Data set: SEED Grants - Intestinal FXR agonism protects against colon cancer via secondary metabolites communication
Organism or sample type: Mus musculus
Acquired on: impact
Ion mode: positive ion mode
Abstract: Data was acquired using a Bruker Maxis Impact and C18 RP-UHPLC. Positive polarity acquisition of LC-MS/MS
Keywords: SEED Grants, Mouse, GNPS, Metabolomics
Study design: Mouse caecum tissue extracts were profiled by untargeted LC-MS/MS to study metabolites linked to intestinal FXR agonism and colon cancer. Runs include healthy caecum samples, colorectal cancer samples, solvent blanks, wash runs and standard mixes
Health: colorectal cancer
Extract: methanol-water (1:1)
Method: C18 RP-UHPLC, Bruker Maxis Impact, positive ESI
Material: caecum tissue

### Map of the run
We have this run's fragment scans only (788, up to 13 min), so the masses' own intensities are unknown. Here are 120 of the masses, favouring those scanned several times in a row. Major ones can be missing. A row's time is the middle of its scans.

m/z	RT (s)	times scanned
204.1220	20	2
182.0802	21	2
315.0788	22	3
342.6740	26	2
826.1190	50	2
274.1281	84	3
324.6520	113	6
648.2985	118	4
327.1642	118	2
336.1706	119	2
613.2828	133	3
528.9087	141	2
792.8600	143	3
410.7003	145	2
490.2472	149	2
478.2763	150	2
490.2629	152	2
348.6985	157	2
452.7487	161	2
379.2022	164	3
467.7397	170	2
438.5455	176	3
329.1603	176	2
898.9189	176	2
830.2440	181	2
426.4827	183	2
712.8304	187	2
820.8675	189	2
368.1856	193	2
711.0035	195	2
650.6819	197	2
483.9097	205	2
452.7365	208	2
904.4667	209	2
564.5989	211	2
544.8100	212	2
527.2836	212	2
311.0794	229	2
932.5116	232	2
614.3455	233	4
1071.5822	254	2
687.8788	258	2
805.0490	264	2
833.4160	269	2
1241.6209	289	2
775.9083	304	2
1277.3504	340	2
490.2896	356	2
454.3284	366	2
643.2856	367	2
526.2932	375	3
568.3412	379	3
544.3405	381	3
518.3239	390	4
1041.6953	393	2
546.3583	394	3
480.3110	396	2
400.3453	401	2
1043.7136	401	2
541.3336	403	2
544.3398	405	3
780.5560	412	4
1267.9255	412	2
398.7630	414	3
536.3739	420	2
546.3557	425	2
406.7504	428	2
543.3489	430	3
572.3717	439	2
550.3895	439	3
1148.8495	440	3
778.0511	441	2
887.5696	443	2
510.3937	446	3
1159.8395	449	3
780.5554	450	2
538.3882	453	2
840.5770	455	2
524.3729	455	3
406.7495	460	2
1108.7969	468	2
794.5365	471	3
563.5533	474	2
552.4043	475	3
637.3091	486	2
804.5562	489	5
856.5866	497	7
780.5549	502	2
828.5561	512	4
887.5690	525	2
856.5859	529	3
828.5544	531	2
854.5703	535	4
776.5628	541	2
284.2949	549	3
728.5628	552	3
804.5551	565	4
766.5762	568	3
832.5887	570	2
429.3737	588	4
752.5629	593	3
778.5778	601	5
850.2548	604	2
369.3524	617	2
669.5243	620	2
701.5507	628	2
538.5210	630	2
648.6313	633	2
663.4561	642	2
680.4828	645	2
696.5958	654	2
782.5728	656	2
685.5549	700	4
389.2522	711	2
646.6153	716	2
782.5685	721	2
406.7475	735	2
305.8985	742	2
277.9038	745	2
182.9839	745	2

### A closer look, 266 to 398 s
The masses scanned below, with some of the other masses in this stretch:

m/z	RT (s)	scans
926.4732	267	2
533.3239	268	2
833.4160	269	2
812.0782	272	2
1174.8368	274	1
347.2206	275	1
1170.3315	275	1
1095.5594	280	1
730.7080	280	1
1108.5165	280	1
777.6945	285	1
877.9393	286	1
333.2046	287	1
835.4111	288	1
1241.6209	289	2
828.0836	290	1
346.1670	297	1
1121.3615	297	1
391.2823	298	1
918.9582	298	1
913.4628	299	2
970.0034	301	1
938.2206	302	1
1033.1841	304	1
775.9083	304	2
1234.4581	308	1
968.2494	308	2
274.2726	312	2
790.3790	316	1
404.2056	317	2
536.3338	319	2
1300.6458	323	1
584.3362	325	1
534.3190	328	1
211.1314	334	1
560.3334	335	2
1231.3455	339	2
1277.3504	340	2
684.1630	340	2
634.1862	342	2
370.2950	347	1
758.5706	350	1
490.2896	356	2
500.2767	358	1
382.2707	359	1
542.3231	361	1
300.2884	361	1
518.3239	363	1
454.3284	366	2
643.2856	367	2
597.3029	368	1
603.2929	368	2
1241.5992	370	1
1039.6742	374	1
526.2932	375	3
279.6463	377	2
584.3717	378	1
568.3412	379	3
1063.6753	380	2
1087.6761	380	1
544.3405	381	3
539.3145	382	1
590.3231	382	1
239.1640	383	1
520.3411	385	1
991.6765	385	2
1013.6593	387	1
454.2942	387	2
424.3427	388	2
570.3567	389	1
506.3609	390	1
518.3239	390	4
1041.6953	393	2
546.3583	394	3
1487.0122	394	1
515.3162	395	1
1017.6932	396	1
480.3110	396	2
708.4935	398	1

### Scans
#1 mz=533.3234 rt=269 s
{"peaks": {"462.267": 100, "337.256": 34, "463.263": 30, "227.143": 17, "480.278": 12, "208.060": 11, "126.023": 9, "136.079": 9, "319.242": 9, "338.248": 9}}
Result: Tentatively Taurocholic acid, CC(CCC(=O)NCCS(=O)(=O)O)C1CCC2C3C(O)CC4CC(O)CCC4(C)C3CC(O)C12C (C26H45NO7S, [M+NH4]+). Class: Steroids and steroid derivatives.
Annotated peaks:
126.023 = C2H8NO3S+
136.079 = C5H14NOS+
208.060 = C10H10NO4+
227.143 = C16H19O+
462.267 = C26H40NO4S+
463.263 = C25H39N2O4S+
480.278 = C26H42NO5S+ loss of 2 H2O + NH3
Structure candidates for C26H45NO7S [M+NH4]+, most likely first:
Taurocholic acid, CC(CCC(=O)NCCS(=O)(=O)O)C1CCC2C3C(O)CC4CC(O)CCC4(C)C3CC(O)C12C (0.69)
CC(CCC(=O)NCCS(=O)(=O)O)C1CCC2C3(O)CCC4CC(O)CCC4(C)C3CC(O)C12C (0.07)
none of these (0.24)

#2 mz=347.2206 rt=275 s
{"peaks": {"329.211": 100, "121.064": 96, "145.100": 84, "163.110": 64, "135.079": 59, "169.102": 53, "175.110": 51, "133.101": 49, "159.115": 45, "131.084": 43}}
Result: Tentatively CC12CCC(=O)CC1=CCC1C2C(O)CC2(C)C(C(=O)CO)CCC12 (C21H30O4, [M+H]+). Class: Steroids and steroid derivatives.
Annotated peaks:
121.064 = C8H9O+
131.084 = C10H11+
133.101 = C10H13+
135.079 = C9H11O+
145.100 = C11H13+
159.115 = C12H15+
163.110 = C11H15O+
169.102 = C13H13+
175.110 = C12H15O+
329.211 = C21H29O3+ loss of H2O
Structure candidates for C21H30O4 [M+H]+, most likely first:
CC12CCC(=O)CC1=CCC1C2C(O)CC2(C)C(C(=O)CO)CCC12 (0.63)
21-Deoxycortisol, CC(=O)C1(O)CCC2C3CCC4=CC(=O)CCC4(C)C3C(O)CC21C (0.04)
CC12CC(O)C3C(CCC4=CC(=O)CCC43C)C1CC(O)C2=CCO (0.03)
none of these (0.30)

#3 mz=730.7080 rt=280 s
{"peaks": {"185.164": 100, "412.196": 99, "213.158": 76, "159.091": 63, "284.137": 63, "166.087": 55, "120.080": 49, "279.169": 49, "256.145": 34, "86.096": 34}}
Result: Fragments with one fitting formula: 86.096 C5H12N+. Possible markers: 86.096 (leucine or isoleucine immonium).

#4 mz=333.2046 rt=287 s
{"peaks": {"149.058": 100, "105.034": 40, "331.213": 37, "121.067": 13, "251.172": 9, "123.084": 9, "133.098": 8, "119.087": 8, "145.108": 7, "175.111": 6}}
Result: Best ion formula, uncertain: C20H29O4+. The call may need more than this one scan.
Annotated peaks:
105.034 = C7H5O+
119.087 = C9H11+
149.058 = C9H9O2+
175.111 = C12H15O+

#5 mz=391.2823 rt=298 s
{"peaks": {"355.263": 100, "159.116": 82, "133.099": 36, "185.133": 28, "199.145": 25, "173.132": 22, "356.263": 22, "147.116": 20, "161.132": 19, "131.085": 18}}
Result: Ion C24H39O4+, likely [M+H]+ of C24H38O4; structure open. Class: Steroids and steroid derivatives. A better scan would help confirm this.
Annotated peaks:
131.085 = C10H11+
147.116 = C11H15+
159.116 = C12H15+
161.132 = C12H17+
173.132 = C13H17+
185.133 = C14H17+
355.263 = C24H35O2+ loss of 2 H2O
Structure candidates, most likely first:
CC(CCC(=O)O)C1CCC2C3CC(=O)C4CC(O)CCC4(C)C3CCC12C as [M+H]+ (0.14)
3beta,7beta-Dihydroxychol-5-en-24-oic Acid, CC(CCC(=O)O)C1CCC2C3C(O)C=C4CC(O)CCC4(C)C3CCC12C as [M+H]+ (0.06)
Muricholic acid, CC(CCC(=O)O)C1CCC2C3C(O)C(O)C4CC(O)CCC4(C)C3CCC12C as [M+H-H2O]+ (0.04)
12alpha-hydroxy-3-oxo-5beta-cholan-24-oate, CC(CCC(=O)O)C1CCC2C3CCC4CC(=O)CCC4(C)C3CC(O)C12C as [M+H]+ (0.03)
none of these (0.73)

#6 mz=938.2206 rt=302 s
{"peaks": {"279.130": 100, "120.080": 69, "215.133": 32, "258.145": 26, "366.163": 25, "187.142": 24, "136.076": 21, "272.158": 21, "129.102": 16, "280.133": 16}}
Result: Unknown.

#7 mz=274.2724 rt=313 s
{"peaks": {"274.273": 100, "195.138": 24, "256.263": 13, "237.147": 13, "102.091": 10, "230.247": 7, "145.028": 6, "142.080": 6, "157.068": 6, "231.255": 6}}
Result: Ion formula C16H36NO2+; adduct and structure open. A better scan would help confirm this.

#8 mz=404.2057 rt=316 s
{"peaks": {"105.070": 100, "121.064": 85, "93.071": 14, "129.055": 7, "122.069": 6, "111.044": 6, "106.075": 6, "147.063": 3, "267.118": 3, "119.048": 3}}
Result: Ion C22H30NO6+, likely [M+NH4]+ of C22H26O6; structure open.
Annotated peaks:
93.071 = C7H9+
105.070 = C8H9+
111.044 = C6H7O2+
121.064 = C8H9O+
129.055 = C6H9O3+
Structure candidates for C22H26O6 [M+NH4]+, most likely first:
Cc1ccc(C2OC3COC(c4ccc(C)cc4)OC3C(C(O)CO)O2)cc1 (0.47)
Cc1ccc(C2OCC(C(O)C(O)C3COC(c4ccc(C)cc4)O3)O2)cc1 (0.09)
Cc1ccccc1C1OC2COC(c3ccccc3C)OC2C(C(O)CO)O1 (0.04)
Cc1ccc(C2OCC(C3OC(c4ccc(C)cc4)OC3C(O)CO)O2)cc1 (0.03)
none of these (0.37)

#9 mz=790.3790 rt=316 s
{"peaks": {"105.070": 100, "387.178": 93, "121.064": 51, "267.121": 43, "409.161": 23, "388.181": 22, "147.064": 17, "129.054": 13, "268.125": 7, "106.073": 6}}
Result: Comes out with scan 8, and the two masses fit one molecule, C22H26O6, as [M+NH4]+ there and [2M+NH4]+ here. So this ion is probably C44H56NO12+.
Annotated peaks:
105.070 = C8H9+
121.064 = C8H9O+
129.054 = C6H9O3+
147.064 = C6H11O4+
267.121 = C14H19O5+

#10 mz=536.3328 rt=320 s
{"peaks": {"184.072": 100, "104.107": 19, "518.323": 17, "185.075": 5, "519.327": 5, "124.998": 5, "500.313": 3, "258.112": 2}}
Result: A weak lead: LPC 18:2;O, C26H50NO8P, [M+H]+.
Annotated peaks:
104.107 = C5H14NO+
124.998 = C2H6O4P+
184.072 = C5H15NO4P+
518.323 = C26H49NO7P+ loss of H2O

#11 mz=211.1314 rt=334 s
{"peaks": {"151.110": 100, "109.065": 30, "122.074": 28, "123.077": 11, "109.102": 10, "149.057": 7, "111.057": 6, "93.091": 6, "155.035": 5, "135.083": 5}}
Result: Precursor loses C2H4O2 to 151.110. Fragments with one fitting formula: 109.102 C8H13+. Ranked ion formulas (unconfirmed): C12H19O3+, score 0.35.

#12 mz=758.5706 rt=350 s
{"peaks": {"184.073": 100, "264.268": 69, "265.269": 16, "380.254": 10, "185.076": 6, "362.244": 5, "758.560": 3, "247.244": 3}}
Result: Level 3: PC 34:2 | C42H80NO8P | [M+H]+.
Annotated peaks:
184.073 = C5H15NO4P+
264.268 = C18H34N+

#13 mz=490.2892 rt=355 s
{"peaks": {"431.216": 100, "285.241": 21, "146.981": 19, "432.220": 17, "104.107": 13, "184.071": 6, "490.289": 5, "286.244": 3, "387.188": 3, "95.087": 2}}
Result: [M+Na]+ of C22H46NO7P. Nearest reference: LPC 14:0; the fit is partial. Class: lysophosphatidylcholine.
Annotated peaks:
104.107 = C5H14NO+
146.981 = C2H5NaO4P+
285.241 = C17H33O3+
387.188 = C17H33NaO6P+
431.216 = C19H37NaO7P+ loss of C3H9N
490.289 = C22H46NNaO7P+ (precursor)

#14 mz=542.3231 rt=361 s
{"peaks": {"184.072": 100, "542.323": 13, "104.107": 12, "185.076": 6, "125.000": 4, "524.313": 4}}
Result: lysophosphatidylcholine; LPC 20:5; C28H48NO7P; [M+H]+.
Annotated peaks:
104.107 = C5H14NO+
125.000 = C2H6O4P+
184.072 = C5H15NO4P+
542.323 = C28H49NO7P+ (precursor)

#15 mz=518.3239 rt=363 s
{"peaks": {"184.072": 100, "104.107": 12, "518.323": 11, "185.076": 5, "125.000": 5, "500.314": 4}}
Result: Level 3: LPC 18:3 | C26H48NO7P | [M+H]+.
Annotated peaks:
104.107 = C5H14NO+
125.000 = C2H6O4P+
184.072 = C5H15NO4P+
500.314 = C26H47NO6P+ loss of H2O
518.323 = C26H49NO7P+ (precursor)

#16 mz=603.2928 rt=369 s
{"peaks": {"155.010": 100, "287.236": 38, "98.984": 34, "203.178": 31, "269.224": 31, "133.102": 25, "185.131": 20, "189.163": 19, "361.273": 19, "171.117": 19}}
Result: Best ion formula, uncertain: C29H48O11P+.
Annotated peaks:
98.984 = H4O4P+
133.102 = C10H13+
155.010 = C3H8O5P+
171.117 = C13H15+
185.131 = C14H17+
189.163 = C14H21+
203.178 = C15H23+
269.224 = C20H29+
287.236 = C20H31O+
361.273 = C23H37O3+

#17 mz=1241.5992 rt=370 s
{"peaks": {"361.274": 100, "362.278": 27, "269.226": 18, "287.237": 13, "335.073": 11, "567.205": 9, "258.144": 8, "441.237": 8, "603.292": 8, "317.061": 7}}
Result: Best ion formula, uncertain: C58H99O24P2+. Class: Glycerophospholipids.
Annotated peaks:
269.226 = C20H29+
287.237 = C20H31O+

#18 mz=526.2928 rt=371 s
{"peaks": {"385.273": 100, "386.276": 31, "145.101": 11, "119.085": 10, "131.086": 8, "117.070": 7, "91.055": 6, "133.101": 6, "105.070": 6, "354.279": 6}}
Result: Level 3: LPE 22:6 | C27H44NO7P | [M+H]+.
Annotated peaks:
91.055 = C7H7+
105.070 = C8H9+
117.070 = C9H9+
119.085 = C9H11+
131.086 = C10H11+
133.101 = C10H13+
145.101 = C11H13+
385.273 = C25H37O3+

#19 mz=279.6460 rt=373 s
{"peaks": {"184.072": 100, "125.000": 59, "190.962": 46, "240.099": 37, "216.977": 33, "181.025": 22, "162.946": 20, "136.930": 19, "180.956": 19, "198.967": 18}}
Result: No annotation.

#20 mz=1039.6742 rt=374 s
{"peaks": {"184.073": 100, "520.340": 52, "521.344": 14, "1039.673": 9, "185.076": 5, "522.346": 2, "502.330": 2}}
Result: Best ion formula, uncertain: C52H101N2O14P2+. Class: Glycerophospholipids.
Annotated peaks:
184.073 = C5H15NO4P+
1039.673 = C52H101N2O14P2+ (precursor)

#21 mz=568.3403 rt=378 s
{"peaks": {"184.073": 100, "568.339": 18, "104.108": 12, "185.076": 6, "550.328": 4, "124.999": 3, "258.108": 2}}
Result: lysophosphatidylcholine; LPC 22:6; C30H50NO7P; [M+H]+.
Annotated peaks:
104.108 = C5H14NO+
184.073 = C5H15NO4P+
550.328 = C30H49NO6P+ loss of H2O
568.339 = C30H51NO7P+ (precursor)

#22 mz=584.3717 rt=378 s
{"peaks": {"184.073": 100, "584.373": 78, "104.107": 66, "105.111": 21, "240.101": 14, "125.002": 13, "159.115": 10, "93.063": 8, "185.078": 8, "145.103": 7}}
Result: Lipid: LPC 23:5 (C31H54NO7P, [M+H]+).
Annotated peaks:
104.107 = C5H14NO+
145.103 = C11H13+
159.115 = C12H15+
184.073 = C5H15NO4P+
584.373 = C31H55NO7P+ (precursor)

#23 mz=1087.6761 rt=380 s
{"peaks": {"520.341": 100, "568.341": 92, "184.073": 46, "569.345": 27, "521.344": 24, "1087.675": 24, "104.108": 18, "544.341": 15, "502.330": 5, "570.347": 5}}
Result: Ion formula C56H101N2O14P2+; adduct and structure open. A better scan would help confirm this. Much of the strong signal is not assigned to this ion.

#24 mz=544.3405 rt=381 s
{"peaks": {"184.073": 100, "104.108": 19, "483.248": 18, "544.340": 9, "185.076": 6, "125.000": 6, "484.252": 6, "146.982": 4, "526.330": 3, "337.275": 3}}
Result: Likely the lipid LPC 20:4 (C28H50NO7P, [M+H]+).
Annotated peaks:
104.108 = C5H14NO+
125.000 = C2H6O4P+
184.073 = C5H15NO4P+
544.340 = C28H51NO7P+ (precursor)

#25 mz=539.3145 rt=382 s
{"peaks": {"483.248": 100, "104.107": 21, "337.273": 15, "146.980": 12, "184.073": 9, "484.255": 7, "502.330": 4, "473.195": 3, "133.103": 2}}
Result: Precursor loses C4H8 to 483.248. Fragments with one fitting formula: 104.107 C5H14NO+. Possible markers: 104.107 (choline).

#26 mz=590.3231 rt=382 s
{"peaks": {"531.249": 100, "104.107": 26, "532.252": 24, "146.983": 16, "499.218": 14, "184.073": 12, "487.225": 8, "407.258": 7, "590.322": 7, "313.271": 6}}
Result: Comes out with scan 21, and the two masses fit one molecule, C30H50NO7P, as [M+H]+ there and [M+Na]+ here. A weak lead: LPC 22:6, C30H50NO7P, [M+Na]+.
Annotated peaks:
104.107 = C5H14NO+
313.271 = C19H37O3+
487.225 = C25H37NaO6P+
531.249 = C27H41NaO7P+ loss of C3H9N
590.322 = C30H50NNaO7P+ (precursor)

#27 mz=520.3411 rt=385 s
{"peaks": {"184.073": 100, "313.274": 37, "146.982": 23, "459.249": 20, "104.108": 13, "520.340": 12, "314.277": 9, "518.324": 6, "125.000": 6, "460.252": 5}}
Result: Ion formula C26H51NO7P+; adduct and structure open. Class: Glycerophospholipids.
Annotated peaks:
104.108 = C5H14NO+
125.000 = C2H6O4P+
184.073 = C5H15NO4P+
313.274 = C19H37O3+
520.340 = C26H51NO7P+ (precursor)

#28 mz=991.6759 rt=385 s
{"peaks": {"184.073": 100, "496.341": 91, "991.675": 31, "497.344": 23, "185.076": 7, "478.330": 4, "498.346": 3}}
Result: Ion formula C48H101N2O14P2+; adduct and structure open. Class: Glycerophospholipids.
Annotated peaks:
184.073 = C5H15NO4P+
991.675 = C48H101N2O14P2+ (precursor)

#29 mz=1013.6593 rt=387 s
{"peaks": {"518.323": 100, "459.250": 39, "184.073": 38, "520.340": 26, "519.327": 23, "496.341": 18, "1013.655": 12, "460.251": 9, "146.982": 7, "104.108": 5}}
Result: Ion formula C48H100N2NaO14P2+; adduct and structure open. Class: Glycerophospholipids.
Annotated peaks:
104.108 = C5H14NO+
1013.655 = C48H100N2NaO14P2+ (precursor)

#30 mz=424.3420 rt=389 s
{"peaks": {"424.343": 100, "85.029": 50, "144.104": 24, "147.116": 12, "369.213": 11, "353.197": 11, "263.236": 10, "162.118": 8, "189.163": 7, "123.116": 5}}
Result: Best ion formula, uncertain: C25H46NO4+. Class: Fatty Acyls.
Annotated peaks:
85.029 = C4H5O2+
123.116 = C9H15+
147.116 = C11H15+
189.163 = C14H21+
263.236 = C18H31O+
424.343 = C25H46NO4+ (precursor)

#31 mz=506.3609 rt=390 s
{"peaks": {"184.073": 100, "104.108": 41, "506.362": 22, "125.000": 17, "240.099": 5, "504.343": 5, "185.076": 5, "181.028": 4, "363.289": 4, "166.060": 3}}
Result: A weak lead: LPC O-18:2, C26H52NO6P, [M+H]+.
Annotated peaks:
104.108 = C5H14NO+
125.000 = C2H6O4P+
184.073 = C5H15NO4P+
240.099 = C8H19NO5P+
506.362 = C26H53NO6P+ (precursor)

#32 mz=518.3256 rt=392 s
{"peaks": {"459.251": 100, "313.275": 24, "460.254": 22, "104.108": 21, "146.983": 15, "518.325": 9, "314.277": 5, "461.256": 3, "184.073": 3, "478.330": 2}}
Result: Tentative: LPC 16:0 (C24H50NO7P, [M+Na]+). Compound class: lysophosphatidylcholine.
Annotated peaks:
104.108 = C5H14NO+
313.275 = C19H37O3+
459.251 = C21H41NaO7P+ loss of C3H9N
518.325 = C24H50NNaO7P+ (precursor)

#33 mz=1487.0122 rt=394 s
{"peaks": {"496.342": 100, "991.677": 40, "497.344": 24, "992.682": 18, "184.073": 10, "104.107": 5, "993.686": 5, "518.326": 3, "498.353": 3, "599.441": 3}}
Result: Ion C76H144NO26+, likely [2M+NH4]+ of C38H70O13; structure open. This ion alone may not settle the call.
Annotated peaks:
104.107 = C5H14NO+
991.677 = C49H99O19+

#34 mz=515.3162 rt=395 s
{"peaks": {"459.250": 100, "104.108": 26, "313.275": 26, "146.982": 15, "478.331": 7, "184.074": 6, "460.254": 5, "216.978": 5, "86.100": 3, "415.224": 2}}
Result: Precursor loses C4H8 to 459.250. Fragments with one fitting formula: 104.108 C5H14NO+. Possible markers: 104.108 (choline).

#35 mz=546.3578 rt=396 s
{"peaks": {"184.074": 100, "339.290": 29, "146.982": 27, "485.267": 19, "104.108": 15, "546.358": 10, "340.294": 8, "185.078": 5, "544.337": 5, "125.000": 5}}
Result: Ion formula C28H53NO7P+; adduct and structure open. Class: Glycerophospholipids.
Annotated peaks:
104.108 = C5H14NO+
125.000 = C2H6O4P+
339.290 = C21H39O3+
546.358 = C28H53NO7P+ (precursor)

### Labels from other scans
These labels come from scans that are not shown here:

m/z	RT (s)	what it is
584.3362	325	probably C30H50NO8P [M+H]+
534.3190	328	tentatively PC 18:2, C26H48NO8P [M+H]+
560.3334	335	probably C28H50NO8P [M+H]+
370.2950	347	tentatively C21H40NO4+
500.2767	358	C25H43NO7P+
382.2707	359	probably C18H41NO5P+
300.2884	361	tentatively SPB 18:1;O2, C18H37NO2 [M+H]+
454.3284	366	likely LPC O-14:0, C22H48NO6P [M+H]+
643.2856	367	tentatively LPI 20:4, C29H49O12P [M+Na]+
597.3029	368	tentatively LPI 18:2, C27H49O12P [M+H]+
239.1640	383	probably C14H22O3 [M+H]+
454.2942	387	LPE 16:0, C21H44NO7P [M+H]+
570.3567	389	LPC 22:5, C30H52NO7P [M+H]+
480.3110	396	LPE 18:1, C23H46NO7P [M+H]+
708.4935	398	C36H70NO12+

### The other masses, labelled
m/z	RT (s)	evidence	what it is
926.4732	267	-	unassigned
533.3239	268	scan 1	tentatively Taurocholic acid, C26H45NO7S [M+NH4]+
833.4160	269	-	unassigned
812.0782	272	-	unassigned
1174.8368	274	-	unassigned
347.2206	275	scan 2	tentatively CC12CCC(=O)CC1=CCC1C2C(O)CC2(C)C(C(=O)CO)CCC12, C21H30O4 [M+H]+
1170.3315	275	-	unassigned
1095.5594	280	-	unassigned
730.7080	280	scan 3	unassigned
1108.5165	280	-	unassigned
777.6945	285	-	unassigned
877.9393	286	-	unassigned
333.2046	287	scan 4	tentatively C20H29O4+
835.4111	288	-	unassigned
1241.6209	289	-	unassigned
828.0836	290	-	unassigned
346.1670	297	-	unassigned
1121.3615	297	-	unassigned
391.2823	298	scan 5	probably C24H38O4 [M+H]+
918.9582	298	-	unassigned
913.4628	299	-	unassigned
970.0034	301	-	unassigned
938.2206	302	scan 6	unassigned
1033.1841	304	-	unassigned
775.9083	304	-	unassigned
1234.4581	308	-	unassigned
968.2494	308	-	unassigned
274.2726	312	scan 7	probably C16H36NO2+
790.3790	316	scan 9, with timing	probably [2M+NH4]+ of the molecule that gives 404.2056 (C22H26O6)
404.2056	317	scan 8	probably C22H26O6 [M+NH4]+
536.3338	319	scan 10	tentatively LPC 18:2;O, C26H50NO8P [M+H]+
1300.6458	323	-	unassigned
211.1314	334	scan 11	unassigned
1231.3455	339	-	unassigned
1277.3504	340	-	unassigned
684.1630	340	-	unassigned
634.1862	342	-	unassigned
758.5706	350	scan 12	PC 34:2, C42H80NO8P [M+H]+
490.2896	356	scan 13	tentatively LPC 14:0 or an isomer, C22H46NO7P [M+Na]+
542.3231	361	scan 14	LPC 20:5, C28H48NO7P [M+H]+
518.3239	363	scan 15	LPC 18:3, C26H48NO7P [M+H]+
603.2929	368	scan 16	tentatively C29H48O11P+
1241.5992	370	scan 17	tentatively C58H99O24P2+
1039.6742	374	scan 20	tentatively C52H101N2O14P2+
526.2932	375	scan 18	LPE 22:6, C27H44NO7P [M+H]+
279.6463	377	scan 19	unassigned
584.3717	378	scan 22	LPC 23:5, C31H54NO7P [M+H]+
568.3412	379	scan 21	LPC 22:6, C30H50NO7P [M+H]+
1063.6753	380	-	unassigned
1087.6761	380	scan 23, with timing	probably [2M+H]+ of the molecule that gives 544.3405 (likely LPC 20:4)
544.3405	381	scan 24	likely LPC 20:4, C28H50NO7P [M+H]+
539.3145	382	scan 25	unassigned
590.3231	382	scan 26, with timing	probably [M+Na]+ of the molecule that gives 568.3412 (LPC 22:6)
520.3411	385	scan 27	C26H51NO7P+
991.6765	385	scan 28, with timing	probably [2M+H]+ of the molecule that gives 518.3239 (tentatively LPC 16:0 or an isomer)
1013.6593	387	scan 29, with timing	probably [2M+Na]+ of the molecule that gives 518.3239 (tentatively LPC 16:0 or an isomer)
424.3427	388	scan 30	tentatively C25H46NO4+
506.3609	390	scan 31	tentatively LPC O-18:2, C26H52NO6P [M+H]+
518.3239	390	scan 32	tentatively LPC 16:0 or an isomer, C24H50NO7P [M+Na]+
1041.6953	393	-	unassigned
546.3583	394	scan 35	C28H53NO7P+
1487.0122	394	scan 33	probably C38H70O13 [2M+NH4]+
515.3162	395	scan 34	unassigned
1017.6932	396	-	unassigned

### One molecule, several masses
- At 317 s, 2 masses probably come from one molecule, C22H26O6: 404.2056 [M+NH4]+ and 790.3790 [2M+NH4]+.
- At 379 s, 2 masses probably come from one molecule, LPC 22:6 (C30H50NO7P): 568.3412 [M+H]+ and 590.3231 [M+Na]+.
- At 381 s, 2 masses probably come from one molecule, likely LPC 20:4 (C28H50NO7P): 544.3405 [M+H]+ and 1087.6761 [2M+H]+.
- At 390 s, 3 masses probably come from one molecule, tentatively LPC 16:0 or an isomer (C24H50NO7P): 518.3239 [M+Na]+, 991.6765 [2M+H]+ and 1013.6593 [2M+Na]+.